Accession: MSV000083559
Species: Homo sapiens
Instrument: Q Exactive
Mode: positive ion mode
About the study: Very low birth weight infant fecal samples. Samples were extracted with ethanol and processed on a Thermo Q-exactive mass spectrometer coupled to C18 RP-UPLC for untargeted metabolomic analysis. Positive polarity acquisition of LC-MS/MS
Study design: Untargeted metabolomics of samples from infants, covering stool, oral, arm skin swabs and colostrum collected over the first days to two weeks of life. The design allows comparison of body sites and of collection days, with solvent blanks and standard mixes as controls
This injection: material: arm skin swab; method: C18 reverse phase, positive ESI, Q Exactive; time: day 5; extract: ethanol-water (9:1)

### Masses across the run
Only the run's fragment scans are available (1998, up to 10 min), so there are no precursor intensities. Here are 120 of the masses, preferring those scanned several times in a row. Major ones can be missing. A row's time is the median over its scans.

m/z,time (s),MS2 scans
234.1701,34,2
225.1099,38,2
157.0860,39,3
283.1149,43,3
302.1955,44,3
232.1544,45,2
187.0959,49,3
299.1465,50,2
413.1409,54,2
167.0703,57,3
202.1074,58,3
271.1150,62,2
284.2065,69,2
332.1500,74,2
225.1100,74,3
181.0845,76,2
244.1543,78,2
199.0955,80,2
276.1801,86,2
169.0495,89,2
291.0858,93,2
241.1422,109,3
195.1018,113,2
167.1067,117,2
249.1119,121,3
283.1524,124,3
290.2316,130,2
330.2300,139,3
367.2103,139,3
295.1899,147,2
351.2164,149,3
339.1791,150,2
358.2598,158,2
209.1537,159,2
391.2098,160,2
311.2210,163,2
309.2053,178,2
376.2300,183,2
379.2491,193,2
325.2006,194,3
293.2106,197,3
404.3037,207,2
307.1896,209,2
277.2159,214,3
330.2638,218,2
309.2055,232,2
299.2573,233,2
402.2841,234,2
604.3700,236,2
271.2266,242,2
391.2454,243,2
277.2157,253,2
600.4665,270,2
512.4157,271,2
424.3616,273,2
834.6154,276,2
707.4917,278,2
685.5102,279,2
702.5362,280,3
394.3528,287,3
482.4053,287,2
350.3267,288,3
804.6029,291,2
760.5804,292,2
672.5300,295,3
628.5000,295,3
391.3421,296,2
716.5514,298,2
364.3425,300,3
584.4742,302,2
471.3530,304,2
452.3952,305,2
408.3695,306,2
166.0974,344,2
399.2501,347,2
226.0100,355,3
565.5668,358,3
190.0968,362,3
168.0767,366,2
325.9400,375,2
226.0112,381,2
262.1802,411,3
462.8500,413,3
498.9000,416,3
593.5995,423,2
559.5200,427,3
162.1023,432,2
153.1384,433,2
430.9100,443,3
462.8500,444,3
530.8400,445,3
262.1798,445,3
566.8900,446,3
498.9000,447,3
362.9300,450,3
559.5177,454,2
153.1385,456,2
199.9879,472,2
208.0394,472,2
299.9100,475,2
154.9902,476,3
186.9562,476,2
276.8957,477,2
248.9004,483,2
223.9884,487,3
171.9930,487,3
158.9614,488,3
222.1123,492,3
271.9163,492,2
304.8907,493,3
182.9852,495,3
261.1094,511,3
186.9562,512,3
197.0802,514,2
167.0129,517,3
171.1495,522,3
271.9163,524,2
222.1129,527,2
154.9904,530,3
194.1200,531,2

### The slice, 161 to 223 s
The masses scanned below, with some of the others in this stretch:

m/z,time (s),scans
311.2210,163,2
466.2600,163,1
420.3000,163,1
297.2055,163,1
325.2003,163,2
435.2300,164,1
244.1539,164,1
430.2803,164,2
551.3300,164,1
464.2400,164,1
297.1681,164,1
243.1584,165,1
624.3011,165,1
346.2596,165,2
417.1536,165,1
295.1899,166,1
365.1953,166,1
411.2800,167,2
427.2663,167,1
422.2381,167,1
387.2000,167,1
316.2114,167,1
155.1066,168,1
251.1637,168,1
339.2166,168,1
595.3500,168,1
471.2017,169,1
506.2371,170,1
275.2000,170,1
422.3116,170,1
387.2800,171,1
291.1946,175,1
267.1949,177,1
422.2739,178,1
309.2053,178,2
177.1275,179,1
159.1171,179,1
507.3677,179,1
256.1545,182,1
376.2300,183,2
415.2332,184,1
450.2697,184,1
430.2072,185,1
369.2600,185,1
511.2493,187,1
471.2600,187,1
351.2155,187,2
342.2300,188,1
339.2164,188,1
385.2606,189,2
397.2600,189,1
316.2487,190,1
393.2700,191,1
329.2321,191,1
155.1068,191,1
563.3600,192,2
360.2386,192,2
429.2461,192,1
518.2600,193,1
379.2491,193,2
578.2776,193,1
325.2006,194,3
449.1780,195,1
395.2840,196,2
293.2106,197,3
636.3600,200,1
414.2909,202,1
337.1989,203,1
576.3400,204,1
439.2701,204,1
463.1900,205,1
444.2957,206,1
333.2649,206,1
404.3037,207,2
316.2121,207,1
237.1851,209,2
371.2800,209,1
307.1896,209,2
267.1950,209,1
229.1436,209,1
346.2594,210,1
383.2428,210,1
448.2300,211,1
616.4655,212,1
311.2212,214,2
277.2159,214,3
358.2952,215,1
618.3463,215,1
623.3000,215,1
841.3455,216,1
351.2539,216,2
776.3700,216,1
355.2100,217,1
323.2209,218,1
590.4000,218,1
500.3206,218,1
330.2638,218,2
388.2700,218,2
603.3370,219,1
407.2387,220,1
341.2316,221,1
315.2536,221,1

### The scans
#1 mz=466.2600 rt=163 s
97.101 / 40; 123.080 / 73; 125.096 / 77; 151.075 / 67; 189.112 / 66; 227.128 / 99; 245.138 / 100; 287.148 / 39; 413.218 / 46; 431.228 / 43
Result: By mass alone: 125.096 C8H13O+, 97.101 C7H13+.

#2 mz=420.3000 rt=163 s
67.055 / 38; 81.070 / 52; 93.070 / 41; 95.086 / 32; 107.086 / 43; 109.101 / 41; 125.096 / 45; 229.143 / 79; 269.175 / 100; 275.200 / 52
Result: By mass alone: 125.096 C8H13O+, 109.101 C8H13+, 107.086 C8H11+, 95.086 C7H11+, 93.070 C7H9+, 81.070 C6H9+, 67.055 C5H7+.

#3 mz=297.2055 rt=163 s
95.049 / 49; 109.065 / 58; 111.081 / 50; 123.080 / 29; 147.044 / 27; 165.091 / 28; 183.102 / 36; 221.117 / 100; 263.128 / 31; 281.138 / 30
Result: Ion formula probably C17H29O4+. This scan alone may not settle the call.
Peak formulas, by exact mass:
95.049: C6H7O+
109.065: C7H9O+ (loss of C10H20O3)
111.081: C7H11O+ (loss of C10H18O3)
147.044: C9H7O2+
165.091: C10H13O2+ (loss of C7H16O2)
183.102: C10H15O3+ (loss of C7H14O)

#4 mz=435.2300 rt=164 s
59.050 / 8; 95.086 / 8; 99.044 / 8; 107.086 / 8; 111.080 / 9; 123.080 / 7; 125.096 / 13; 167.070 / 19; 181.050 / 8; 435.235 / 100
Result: By mass alone: 125.096 C8H13O+, 111.080 C7H11O+, 107.086 C8H11+, 99.044 C5H7O2+, 95.086 C7H11+, 59.050 C3H7O+. Candidate ion formulas, none certain: C24H36O5P+ 0.21.

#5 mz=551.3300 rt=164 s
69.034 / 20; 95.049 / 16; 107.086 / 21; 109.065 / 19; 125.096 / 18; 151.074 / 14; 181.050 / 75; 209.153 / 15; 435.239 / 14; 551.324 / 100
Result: By mass alone: 109.065 C7H9O+, 107.086 C8H11+, 95.049 C6H7O+, 69.034 C4H5O+. Candidate ion formulas, none certain: C27H48N2NaO8+ 0.17.

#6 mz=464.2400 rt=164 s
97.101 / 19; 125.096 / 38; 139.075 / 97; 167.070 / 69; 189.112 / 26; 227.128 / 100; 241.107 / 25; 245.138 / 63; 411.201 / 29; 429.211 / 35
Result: By mass alone: 125.096 C8H13O+, 97.101 C7H13+. Candidate ion formulas, none certain: C23H34N3O7+ 0.16.

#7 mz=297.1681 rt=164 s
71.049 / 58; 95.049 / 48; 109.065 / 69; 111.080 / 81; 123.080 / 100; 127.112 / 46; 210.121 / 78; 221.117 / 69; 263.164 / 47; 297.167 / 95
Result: By mass alone: 127.112 C8H15O+, 111.080 C7H11O+, 109.065 C7H9O+, 95.049 C6H7O+, 71.049 C4H7O+.

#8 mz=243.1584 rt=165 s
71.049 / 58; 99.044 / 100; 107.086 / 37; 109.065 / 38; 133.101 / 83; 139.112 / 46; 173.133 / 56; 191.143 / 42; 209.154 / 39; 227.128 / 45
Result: Ion C13H23O4+, likely [M+H]+ of C13H22O4; structure open.
Peak formulas, by exact mass:
71.049: C4H7O+ (loss of C9H16O3)
99.044: C5H7O2+ (loss of C8H16O2)
107.086: C8H11+ (loss of C5H12O4)
109.065: C7H9O+ (loss of C6H14O3)
133.101: C10H13+
139.112: C9H15O+ (loss of C4H8O3)
227.128: C12H19O4+ (loss of CH4)

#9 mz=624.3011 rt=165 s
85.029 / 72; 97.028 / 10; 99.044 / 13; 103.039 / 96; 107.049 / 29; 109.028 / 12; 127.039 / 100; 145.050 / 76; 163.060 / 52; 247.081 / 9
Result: Ion C31H46NO12+, likely [M+NH4]+ of C31H42O12; structure open. Likely class: Saccharolipids.
Peak formulas, by exact mass:
85.029: C4H5O2+
97.028: C5H5O2+
99.044: C5H7O2+
103.039: C4H7O3+
107.049: C7H7O+
109.028: C6H5O2+
127.039: C6H7O3+
145.050: C6H9O4+
163.060: C6H11O5+
247.081: C10H15O7+
Structure candidates for C31H42O12 [M+NH4]+, most likely first:
15% CC(O)(CC(=O)O)CC(=O)OCC1OC(OC(CCCCc2ccc(O)cc2)CCc2ccc(O)cc2)C(O)C(O)C1O (in silico)
85% something else

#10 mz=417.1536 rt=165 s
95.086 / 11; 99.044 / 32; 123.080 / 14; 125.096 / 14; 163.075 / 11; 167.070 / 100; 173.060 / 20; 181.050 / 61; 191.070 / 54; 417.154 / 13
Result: Ion formula C22H25O8+; adduct and structure open.
Peak formulas, by exact mass:
95.086: C7H11+
99.044: C5H7O2+
125.096: C8H13O+
163.075: C10H11O2+
167.070: C9H11O3+
173.060: C11H9O2+
181.050: C9H9O4+
191.070: C11H11O3+
417.154: C22H25O8+ precursor

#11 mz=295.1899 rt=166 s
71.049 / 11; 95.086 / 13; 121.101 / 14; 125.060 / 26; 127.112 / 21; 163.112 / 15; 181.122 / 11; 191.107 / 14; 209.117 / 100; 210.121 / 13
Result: Ion C17H27O4+, likely [M+H]+ of C17H26O4; structure open.
Peak formulas, by exact mass:
71.049: C4H7O+
95.086: C7H11+
121.101: C9H13+ (loss of C8H14O4)
125.060: C7H9O2+ (loss of C10H18O2)
127.112: C8H15O+ (loss of C9H12O3)
163.112: C11H15O+ (loss of C6H12O3)
181.122: C11H17O2+ (loss of C6H10O2)
191.107: C12H15O2+ (loss of C5H12O2)
209.117: C12H17O3+ (loss of C5H10O)

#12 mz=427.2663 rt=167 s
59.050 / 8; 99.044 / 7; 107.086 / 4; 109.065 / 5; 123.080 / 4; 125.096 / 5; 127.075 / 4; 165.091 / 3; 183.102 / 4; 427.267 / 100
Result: Ion C21H40NaO7+, likely [M+Na]+ of C21H40O7; structure open. This ion alone may not settle the call.
Peak formulas, by exact mass:
59.050: C3H7O+
99.044: C5H7O2+
107.086: C8H11+
109.065: C7H9O+
125.096: C8H13O+
127.075: C7H11O2+
165.091: C10H13O2+
183.102: C10H15O3+
427.267: C21H40NaO7+ precursor

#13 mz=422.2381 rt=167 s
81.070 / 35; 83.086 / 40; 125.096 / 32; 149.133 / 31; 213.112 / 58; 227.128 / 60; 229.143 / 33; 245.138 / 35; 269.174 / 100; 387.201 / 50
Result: Ion formula probably C19H36NO9+.
Peak formulas, by exact mass:
81.070: C6H9+
83.086: C6H11+
125.096: C8H13O+
149.133: C11H17+
213.112: C11H17O4+
227.128: C12H19O4+ (loss of C7H17NO5)
229.143: C12H21O4+ (loss of C7H15NO5)
245.138: C12H21O5+ (loss of C7H15NO4)
269.174: C15H25O4+ (loss of C4H11NO5)
387.201: C19H31O8+ (loss of H2O + NH3)

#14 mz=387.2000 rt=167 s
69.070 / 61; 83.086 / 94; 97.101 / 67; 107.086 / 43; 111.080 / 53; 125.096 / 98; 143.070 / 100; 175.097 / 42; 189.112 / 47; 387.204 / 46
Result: Ion C19H31O8+, likely [M+H]+ of C19H30O8; structure open.
Peak formulas, by exact mass:
69.070: C5H9+
83.086: C6H11+
97.101: C7H13+
107.086: C8H11+
111.080: C7H11O+
125.096: C8H13O+
143.070: C7H11O3+
175.097: C8H15O4+
189.112: C9H17O4+ (loss of C10H14O4)
387.204: C19H31O8+ precursor

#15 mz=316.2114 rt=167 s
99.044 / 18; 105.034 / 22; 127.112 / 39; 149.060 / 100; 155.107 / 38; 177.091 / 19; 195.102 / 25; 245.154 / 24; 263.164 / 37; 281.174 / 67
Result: Ion C16H30NO5+, likely [M+NH4]+ of C16H26O5; structure open.
Peak formulas, by exact mass:
99.044: C5H7O2+
105.034: C7H5O+
127.112: C8H15O+ (loss of C8H15NO4)
149.060: C9H9O2+
155.107: C9H15O2+ (loss of C7H15NO3)
245.154: C16H21O2+
263.164: C16H23O3+ (loss of 2 H2O + NH3)
281.174: C16H25O4+ (loss of H2O + NH3)

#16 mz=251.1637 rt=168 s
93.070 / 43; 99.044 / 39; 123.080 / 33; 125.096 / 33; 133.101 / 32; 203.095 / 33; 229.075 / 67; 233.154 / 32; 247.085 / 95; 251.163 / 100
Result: Neutral losses: H2O to 233.154. By mass alone: 133.101 C10H13+, 125.096 C8H13O+, 99.044 C5H7O2+, 93.070 C7H9+.

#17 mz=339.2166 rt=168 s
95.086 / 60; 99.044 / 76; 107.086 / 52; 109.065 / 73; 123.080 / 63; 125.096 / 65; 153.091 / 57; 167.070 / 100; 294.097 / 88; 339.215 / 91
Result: Ion C19H31O5+, likely [M+H]+ of C19H30O5; structure open.
Peak formulas, by exact mass:
95.086: C7H11+
99.044: C5H7O2+
107.086: C8H11+
109.065: C7H9O+
125.096: C8H13O+
153.091: C9H13O2+ (loss of C10H18O3)
167.070: C9H11O3+ (loss of C10H20O2)
339.215: C19H31O5+ precursor

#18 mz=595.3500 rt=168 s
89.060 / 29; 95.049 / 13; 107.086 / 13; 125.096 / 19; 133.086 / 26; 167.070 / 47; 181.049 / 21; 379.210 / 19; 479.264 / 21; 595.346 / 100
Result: By mass alone: 125.096 C8H13O+, 107.086 C8H11+, 95.049 C6H7O+, 89.060 C4H9O2+.

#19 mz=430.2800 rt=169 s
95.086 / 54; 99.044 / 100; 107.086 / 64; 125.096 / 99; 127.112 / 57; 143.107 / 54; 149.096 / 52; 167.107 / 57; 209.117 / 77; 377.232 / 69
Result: Ion C22H40NO7+, likely [M+NH4]+ of C22H36O7; structure open.
Peak formulas, by exact mass:
95.086: C7H11+
99.044: C5H7O2+
107.086: C8H11+
125.096: C8H13O+
127.112: C8H15O+
143.107: C8H15O2+
149.096: C10H13O+
167.107: C10H15O2+
209.117: C12H17O3+
377.232: C22H33O5+ (loss of 2 H2O + NH3)

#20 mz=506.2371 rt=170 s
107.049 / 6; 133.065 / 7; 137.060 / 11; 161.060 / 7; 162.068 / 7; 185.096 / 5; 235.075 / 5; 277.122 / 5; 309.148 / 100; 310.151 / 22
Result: Ion C26H36NO9+, likely [M+NH4]+ of C26H32O9; structure open.
Peak formulas, by exact mass:
107.049: C7H7O+
133.065: C9H9O+
137.060: C8H9O2+
161.060: C10H9O2+
185.096: C13H13O+
235.075: C16H11O2+
277.122: C19H17O2+
309.148: C20H21O3+ (loss of C6H15NO6)

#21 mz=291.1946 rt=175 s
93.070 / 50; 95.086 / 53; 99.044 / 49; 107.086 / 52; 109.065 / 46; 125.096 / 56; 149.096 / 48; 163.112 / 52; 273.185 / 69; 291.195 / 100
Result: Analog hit: FA 18:3;O2 | [M+H-H2O]+ | delta -2.0157 | -H2. (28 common, 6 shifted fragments) Ion formula C18H27O3+. The link is tentative.
Peak formulas, by exact mass:
93.070: C7H9+ (loss of C11H18O3)
95.086: C7H11+ (loss of C11H16O3)
107.086: C8H11+ (loss of C10H16O3)
109.065: C7H9O+ (loss of C11H18O2)
125.096: C8H13O+ (loss of C10H14O2)
149.096: C10H13O+ (loss of C8H14O2)
163.112: C11H15O+ (loss of C7H12O2)
273.185: C18H25O2+ (loss of H2O)
291.195: C18H27O3+ precursor

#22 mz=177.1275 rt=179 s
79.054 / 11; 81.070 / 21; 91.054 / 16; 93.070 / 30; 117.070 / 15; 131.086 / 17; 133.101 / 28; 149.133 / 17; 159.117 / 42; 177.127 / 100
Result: Ion formula C12H17O+; adduct and structure open.
Peak formulas, by exact mass:
79.054: C6H7+ (loss of C6H10O)
81.070: C6H9+ (loss of C6H8O)
91.054: C7H7+ (loss of C5H10O)
93.070: C7H9+ (loss of C5H8O)
117.070: C9H9+ (loss of C3H8O)
131.086: C10H11+ (loss of C2H6O)
133.101: C10H13+ (loss of C2H4O)
149.133: C11H17+ (loss of CO)
159.117: C12H15+ (loss of H2O)
177.127: C12H17O+ precursor

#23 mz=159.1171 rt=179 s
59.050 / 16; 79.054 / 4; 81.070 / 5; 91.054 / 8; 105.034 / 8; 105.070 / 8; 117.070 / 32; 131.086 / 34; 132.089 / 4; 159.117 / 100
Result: Ion formula C12H15+; adduct and structure open.
Peak formulas, by exact mass:
79.054: C6H7+ (loss of C6H8)
81.070: C6H9+ (loss of C6H6)
91.054: C7H7+ (loss of C5H8)
105.070: C8H9+ (loss of C4H6)
117.070: C9H9+ (loss of C3H6)
131.086: C10H11+ (loss of C2H4)
159.117: C12H15+ precursor

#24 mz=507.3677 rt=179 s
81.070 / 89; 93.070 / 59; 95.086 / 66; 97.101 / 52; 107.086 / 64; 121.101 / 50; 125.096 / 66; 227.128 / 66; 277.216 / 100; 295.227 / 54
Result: Ion formula C30H51O6+; adduct and structure open.
Peak formulas, by exact mass:
81.070: C6H9+
93.070: C7H9+
95.086: C7H11+
97.101: C7H13+
107.086: C8H11+
121.101: C9H13+
125.096: C8H13O+
227.128: C12H19O4+
277.216: C18H29O2+
295.227: C18H31O3+

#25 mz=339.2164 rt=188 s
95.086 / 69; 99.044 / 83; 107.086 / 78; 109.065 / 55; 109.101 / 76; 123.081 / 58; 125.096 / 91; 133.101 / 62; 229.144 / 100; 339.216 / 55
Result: Ion formula C19H31O5+; adduct and structure open.
Peak formulas, by exact mass:
95.086: C7H11+
99.044: C5H7O2+
107.086: C8H11+
109.065: C7H9O+
109.101: C8H13+
125.096: C8H13O+
133.101: C10H13+
229.144: C12H21O4+ (loss of C7H10O)
339.216: C19H31O5+ precursor

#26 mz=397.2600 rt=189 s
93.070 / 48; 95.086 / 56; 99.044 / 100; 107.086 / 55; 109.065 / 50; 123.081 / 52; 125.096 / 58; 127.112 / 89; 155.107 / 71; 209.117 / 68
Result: Ion formula C22H37O6+; adduct and structure open. This ion alone may not settle the call.
Peak formulas, by exact mass:
93.070: C7H9+
95.086: C7H11+
99.044: C5H7O2+
107.086: C8H11+
109.065: C7H9O+
125.096: C8H13O+
127.112: C8H15O+
155.107: C9H15O2+
209.117: C12H17O3+ (loss of C10H20O3)

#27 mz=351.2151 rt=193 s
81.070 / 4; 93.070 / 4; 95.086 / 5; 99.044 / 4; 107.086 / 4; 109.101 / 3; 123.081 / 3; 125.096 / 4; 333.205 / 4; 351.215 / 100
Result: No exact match. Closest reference: FA 18:3;O2 ([M+H-H2O]+ 293.2111), shifted by +58.0055 (+C2H2O2). (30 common, 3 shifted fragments) Ion formula C20H31O5+. The scaffold is a hypothesis.
Peak formulas, by exact mass:
81.070: C6H9+
93.070: C7H9+
95.086: C7H11+
107.086: C8H11+
109.101: C8H13+
125.096: C8H13O+
333.205: C20H29O4+ (loss of H2O)
351.215: C20H31O5+ precursor

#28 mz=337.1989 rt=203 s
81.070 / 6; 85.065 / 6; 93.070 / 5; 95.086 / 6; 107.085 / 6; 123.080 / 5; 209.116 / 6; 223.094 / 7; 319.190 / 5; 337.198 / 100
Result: Ion formula C17H30NaO5+; adduct and structure open. This ion alone may not settle the call.
Peak formulas, by exact mass:
81.070: C6H9+
85.065: C5H9O+
93.070: C7H9+
95.086: C7H11+
107.085: C8H11+
209.116: C10H18NaO3+ (loss of C7H12O2)
223.094: C10H16NaO4+ (loss of C7H14O)
337.198: C17H30NaO5+ precursor

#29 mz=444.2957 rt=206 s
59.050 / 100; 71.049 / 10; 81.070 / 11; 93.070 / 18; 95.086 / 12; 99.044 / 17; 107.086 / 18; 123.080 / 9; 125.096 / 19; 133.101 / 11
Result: Ion C23H42NO7+, likely [M+NH4]+ of C23H38O7; structure open.
Peak formulas, by exact mass:
59.050: C3H7O+
71.049: C4H7O+
81.070: C6H9+
93.070: C7H9+
95.086: C7H11+
99.044: C5H7O2+
107.086: C8H11+
125.096: C8H13O+
133.101: C10H13+

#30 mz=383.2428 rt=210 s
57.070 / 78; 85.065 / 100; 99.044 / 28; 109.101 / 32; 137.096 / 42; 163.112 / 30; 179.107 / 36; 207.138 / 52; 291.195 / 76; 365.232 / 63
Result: Ion formula C21H35O6+; adduct and structure open.
Peak formulas, by exact mass:
57.070: C4H9+
85.065: C5H9O+
99.044: C5H7O2+
109.101: C8H13+
137.096: C9H13O+
163.112: C11H15O+
179.107: C11H15O2+
207.138: C13H19O2+ (loss of C8H16O4)
291.195: C18H27O3+ (loss of C3H8O3)
365.232: C21H33O5+ (loss of H2O)

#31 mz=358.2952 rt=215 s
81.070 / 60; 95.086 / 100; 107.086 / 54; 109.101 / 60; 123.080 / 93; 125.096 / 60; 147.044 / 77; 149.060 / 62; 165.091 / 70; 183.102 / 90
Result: Ion formula probably C20H40NO4+.
Peak formulas, by exact mass:
81.070: C6H9+
95.086: C7H11+
107.086: C8H11+
109.101: C8H13+
125.096: C8H13O+
149.060: C9H9O2+
165.091: C10H13O2+
183.102: C10H15O3+

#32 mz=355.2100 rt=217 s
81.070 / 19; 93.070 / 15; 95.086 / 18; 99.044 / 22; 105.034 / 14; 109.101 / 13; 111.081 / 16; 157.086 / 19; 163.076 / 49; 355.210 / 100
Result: Ion formula probably C19H31O6+. This ion alone may not settle the call.
Peak formulas, by exact mass:
81.070: C6H9+
93.070: C7H9+
95.086: C7H11+
99.044: C5H7O2+
105.034: C7H5O+
109.101: C8H13+
111.081: C7H11O+
157.086: C8H13O3+ (loss of C11H18O3)
163.076: C10H11O2+ (loss of C9H20O4)
355.210: C19H31O6+ precursor

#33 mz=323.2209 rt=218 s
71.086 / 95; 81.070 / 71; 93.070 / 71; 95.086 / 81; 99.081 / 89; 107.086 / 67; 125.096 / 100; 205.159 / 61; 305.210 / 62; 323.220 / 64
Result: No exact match. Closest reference: FA 18:3;O2 ([M+H-H2O]+ 293.2111), shifted by +30.0106 (+CH2O). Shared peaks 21, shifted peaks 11. Ion formula C19H31O4+. The link is tentative.
Peak formulas, by exact mass:
81.070: C6H9+
93.070: C7H9+
95.086: C7H11+
99.081: C6H11O+
107.086: C8H11+
125.096: C8H13O+ (loss of C11H18O3)
305.210: C19H29O3+ (loss of H2O)
323.220: C19H31O4+ precursor

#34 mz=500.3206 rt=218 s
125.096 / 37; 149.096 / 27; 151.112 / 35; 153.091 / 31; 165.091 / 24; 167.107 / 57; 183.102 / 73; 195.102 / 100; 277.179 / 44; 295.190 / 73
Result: Ion C26H46NO8+, likely [M+NH4]+ of C26H42O8; structure open.
Peak formulas, by exact mass:
125.096: C8H13O+
149.096: C10H13O+
151.112: C10H15O+
153.091: C9H13O2+
165.091: C10H13O2+
167.107: C10H15O2+
183.102: C10H15O3+
195.102: C11H15O3+
277.179: C17H25O3+
295.190: C17H27O4+

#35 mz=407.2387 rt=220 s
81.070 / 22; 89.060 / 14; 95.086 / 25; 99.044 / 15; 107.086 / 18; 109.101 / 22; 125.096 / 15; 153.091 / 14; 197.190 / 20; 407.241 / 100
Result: Ion formula probably C21H36NaO6+.
Peak formulas, by exact mass:
81.070: C6H9+
95.086: C7H11+
99.044: C5H7O2+
107.086: C8H11+
109.101: C8H13+
125.096: C8H13O+
153.091: C9H13O2+
197.190: C13H25O+
407.241: C21H36NaO6+ precursor

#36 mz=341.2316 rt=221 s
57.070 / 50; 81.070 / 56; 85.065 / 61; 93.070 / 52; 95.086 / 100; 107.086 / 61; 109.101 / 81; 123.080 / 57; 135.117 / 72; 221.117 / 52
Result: Ion C19H33O5+, likely [M+H]+ of C19H32O5; structure open.
Peak formulas, by exact mass:
57.070: C4H9+
81.070: C6H9+
85.065: C5H9O+
93.070: C7H9+
95.086: C7H11+
107.086: C8H11+
109.101: C8H13+
135.117: C10H15+

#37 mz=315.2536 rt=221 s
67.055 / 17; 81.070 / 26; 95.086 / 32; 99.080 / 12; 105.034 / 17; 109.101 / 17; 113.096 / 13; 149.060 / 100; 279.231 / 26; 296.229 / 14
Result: Level 3: C18H34O4 | [M+H]+ | FA 18:1;O2 or isomer.
Peak formulas, by exact mass:
67.055: C5H7+
81.070: C6H9+
95.086: C7H11+
99.080: C6H11O+
105.034: C7H5O+
109.101: C8H13+
113.096: C7H13O+
279.231: C18H31O2+ (loss of 2 H2O)

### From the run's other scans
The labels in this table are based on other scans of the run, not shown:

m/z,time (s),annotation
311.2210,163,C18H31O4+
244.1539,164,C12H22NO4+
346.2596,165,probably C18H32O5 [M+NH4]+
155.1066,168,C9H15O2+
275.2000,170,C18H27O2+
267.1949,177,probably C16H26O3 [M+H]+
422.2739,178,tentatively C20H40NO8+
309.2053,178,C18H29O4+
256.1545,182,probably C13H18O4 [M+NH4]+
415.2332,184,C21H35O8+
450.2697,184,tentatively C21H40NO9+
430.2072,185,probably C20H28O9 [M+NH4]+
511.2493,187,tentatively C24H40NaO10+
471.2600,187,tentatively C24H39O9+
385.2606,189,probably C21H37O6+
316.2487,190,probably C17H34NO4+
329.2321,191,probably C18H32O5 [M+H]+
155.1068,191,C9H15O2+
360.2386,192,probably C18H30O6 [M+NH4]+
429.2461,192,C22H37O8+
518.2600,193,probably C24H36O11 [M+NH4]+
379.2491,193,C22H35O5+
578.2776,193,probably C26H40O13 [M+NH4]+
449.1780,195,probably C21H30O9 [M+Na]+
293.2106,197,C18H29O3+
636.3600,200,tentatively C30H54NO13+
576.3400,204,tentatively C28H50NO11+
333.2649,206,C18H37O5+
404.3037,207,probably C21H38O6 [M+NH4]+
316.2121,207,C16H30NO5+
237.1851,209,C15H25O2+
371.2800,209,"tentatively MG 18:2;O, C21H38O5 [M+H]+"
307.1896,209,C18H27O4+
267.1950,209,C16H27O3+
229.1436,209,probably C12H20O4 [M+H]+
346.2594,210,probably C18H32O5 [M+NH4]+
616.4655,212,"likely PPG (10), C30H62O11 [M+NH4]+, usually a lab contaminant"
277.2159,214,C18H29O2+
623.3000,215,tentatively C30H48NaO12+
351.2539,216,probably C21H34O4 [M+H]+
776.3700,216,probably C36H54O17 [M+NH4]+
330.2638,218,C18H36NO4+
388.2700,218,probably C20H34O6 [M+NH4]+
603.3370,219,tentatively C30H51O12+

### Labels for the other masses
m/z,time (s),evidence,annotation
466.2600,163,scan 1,unknown
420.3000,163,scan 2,unknown
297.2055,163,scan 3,tentatively C17H29O4+
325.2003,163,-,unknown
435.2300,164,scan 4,unknown
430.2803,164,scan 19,probably C22H36O7 [M+NH4]+
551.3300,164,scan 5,unknown
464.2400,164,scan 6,unknown
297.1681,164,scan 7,unknown
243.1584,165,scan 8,probably C13H22O4 [M+H]+
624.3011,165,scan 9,probably C31H42O12 [M+NH4]+
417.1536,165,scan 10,C22H25O8+
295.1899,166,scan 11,probably C17H26O4 [M+H]+
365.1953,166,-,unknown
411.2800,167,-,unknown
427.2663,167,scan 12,probably C21H40O7 [M+Na]+
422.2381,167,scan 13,tentatively C19H36NO9+
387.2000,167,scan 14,probably C19H30O8 [M+H]+
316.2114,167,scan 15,probably C16H26O5 [M+NH4]+
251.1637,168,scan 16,unknown
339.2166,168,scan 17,probably C19H30O5 [M+H]+
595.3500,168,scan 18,unknown
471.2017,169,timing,probably [M+H-H2O]+ of the molecule that gives 506.2371 (C26H32O9)
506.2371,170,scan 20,probably C26H32O9 [M+NH4]+
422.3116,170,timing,probably [M+NH4]+ of the molecule that gives 427.2663 (C21H40O7)
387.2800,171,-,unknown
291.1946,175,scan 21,C18H27O3+
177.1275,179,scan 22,C12H17O+
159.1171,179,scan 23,C12H15+
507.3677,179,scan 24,C30H51O6+
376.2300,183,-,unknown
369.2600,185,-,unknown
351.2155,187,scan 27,C20H31O5+
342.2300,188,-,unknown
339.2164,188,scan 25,C19H31O5+
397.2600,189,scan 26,probably C22H37O6+
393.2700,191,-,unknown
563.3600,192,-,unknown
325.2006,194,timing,probably [M+H-H2O]+ of the molecule that gives 360.2386 (C18H30O6)
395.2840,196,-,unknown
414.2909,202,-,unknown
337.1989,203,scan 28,probably C17H30NaO5+
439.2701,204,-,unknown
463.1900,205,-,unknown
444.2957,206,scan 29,probably C23H38O7 [M+NH4]+
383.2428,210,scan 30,C21H35O6+
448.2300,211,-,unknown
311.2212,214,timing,probably [M+H-H2O]+ of the molecule that gives 346.2594 (C18H32O5)
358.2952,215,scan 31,tentatively C20H40NO4+
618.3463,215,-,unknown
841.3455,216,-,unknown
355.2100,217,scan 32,tentatively C19H31O6+
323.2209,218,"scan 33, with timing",probably [M+H-H2O]+ of the molecule that gives 341.2316 (C19H32O5)
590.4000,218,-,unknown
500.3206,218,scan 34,probably C26H42O8 [M+NH4]+
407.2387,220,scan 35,tentatively C21H36NaO6+
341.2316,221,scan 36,probably C19H32O5 [M+H]+
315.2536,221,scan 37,"tentatively FA 18:1;O2 or an isomer, C18H34O4 [M+H]+"

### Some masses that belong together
- At 167 s, 2 masses probably come from one molecule, C21H40O7: 427.2663 [M+Na]+ and 422.3116 [M+NH4]+.
- At 170 s, 2 masses probably come from one molecule, C26H32O9: 506.2371 [M+NH4]+ and 471.2017 [M+H-H2O]+.
- At 192 s, 2 masses probably come from one molecule, C18H30O6: 360.2386 [M+NH4]+ and 325.2006 [M+H-H2O]+.
- At 210 s, 2 masses probably come from one molecule, C18H32O5: 346.2594 [M+NH4]+ and 311.2212 [M+H-H2O]+.
- At 221 s, 2 masses probably come from one molecule, C19H32O5: 341.2316 [M+H]+ and 323.2209 [M+H-H2O]+.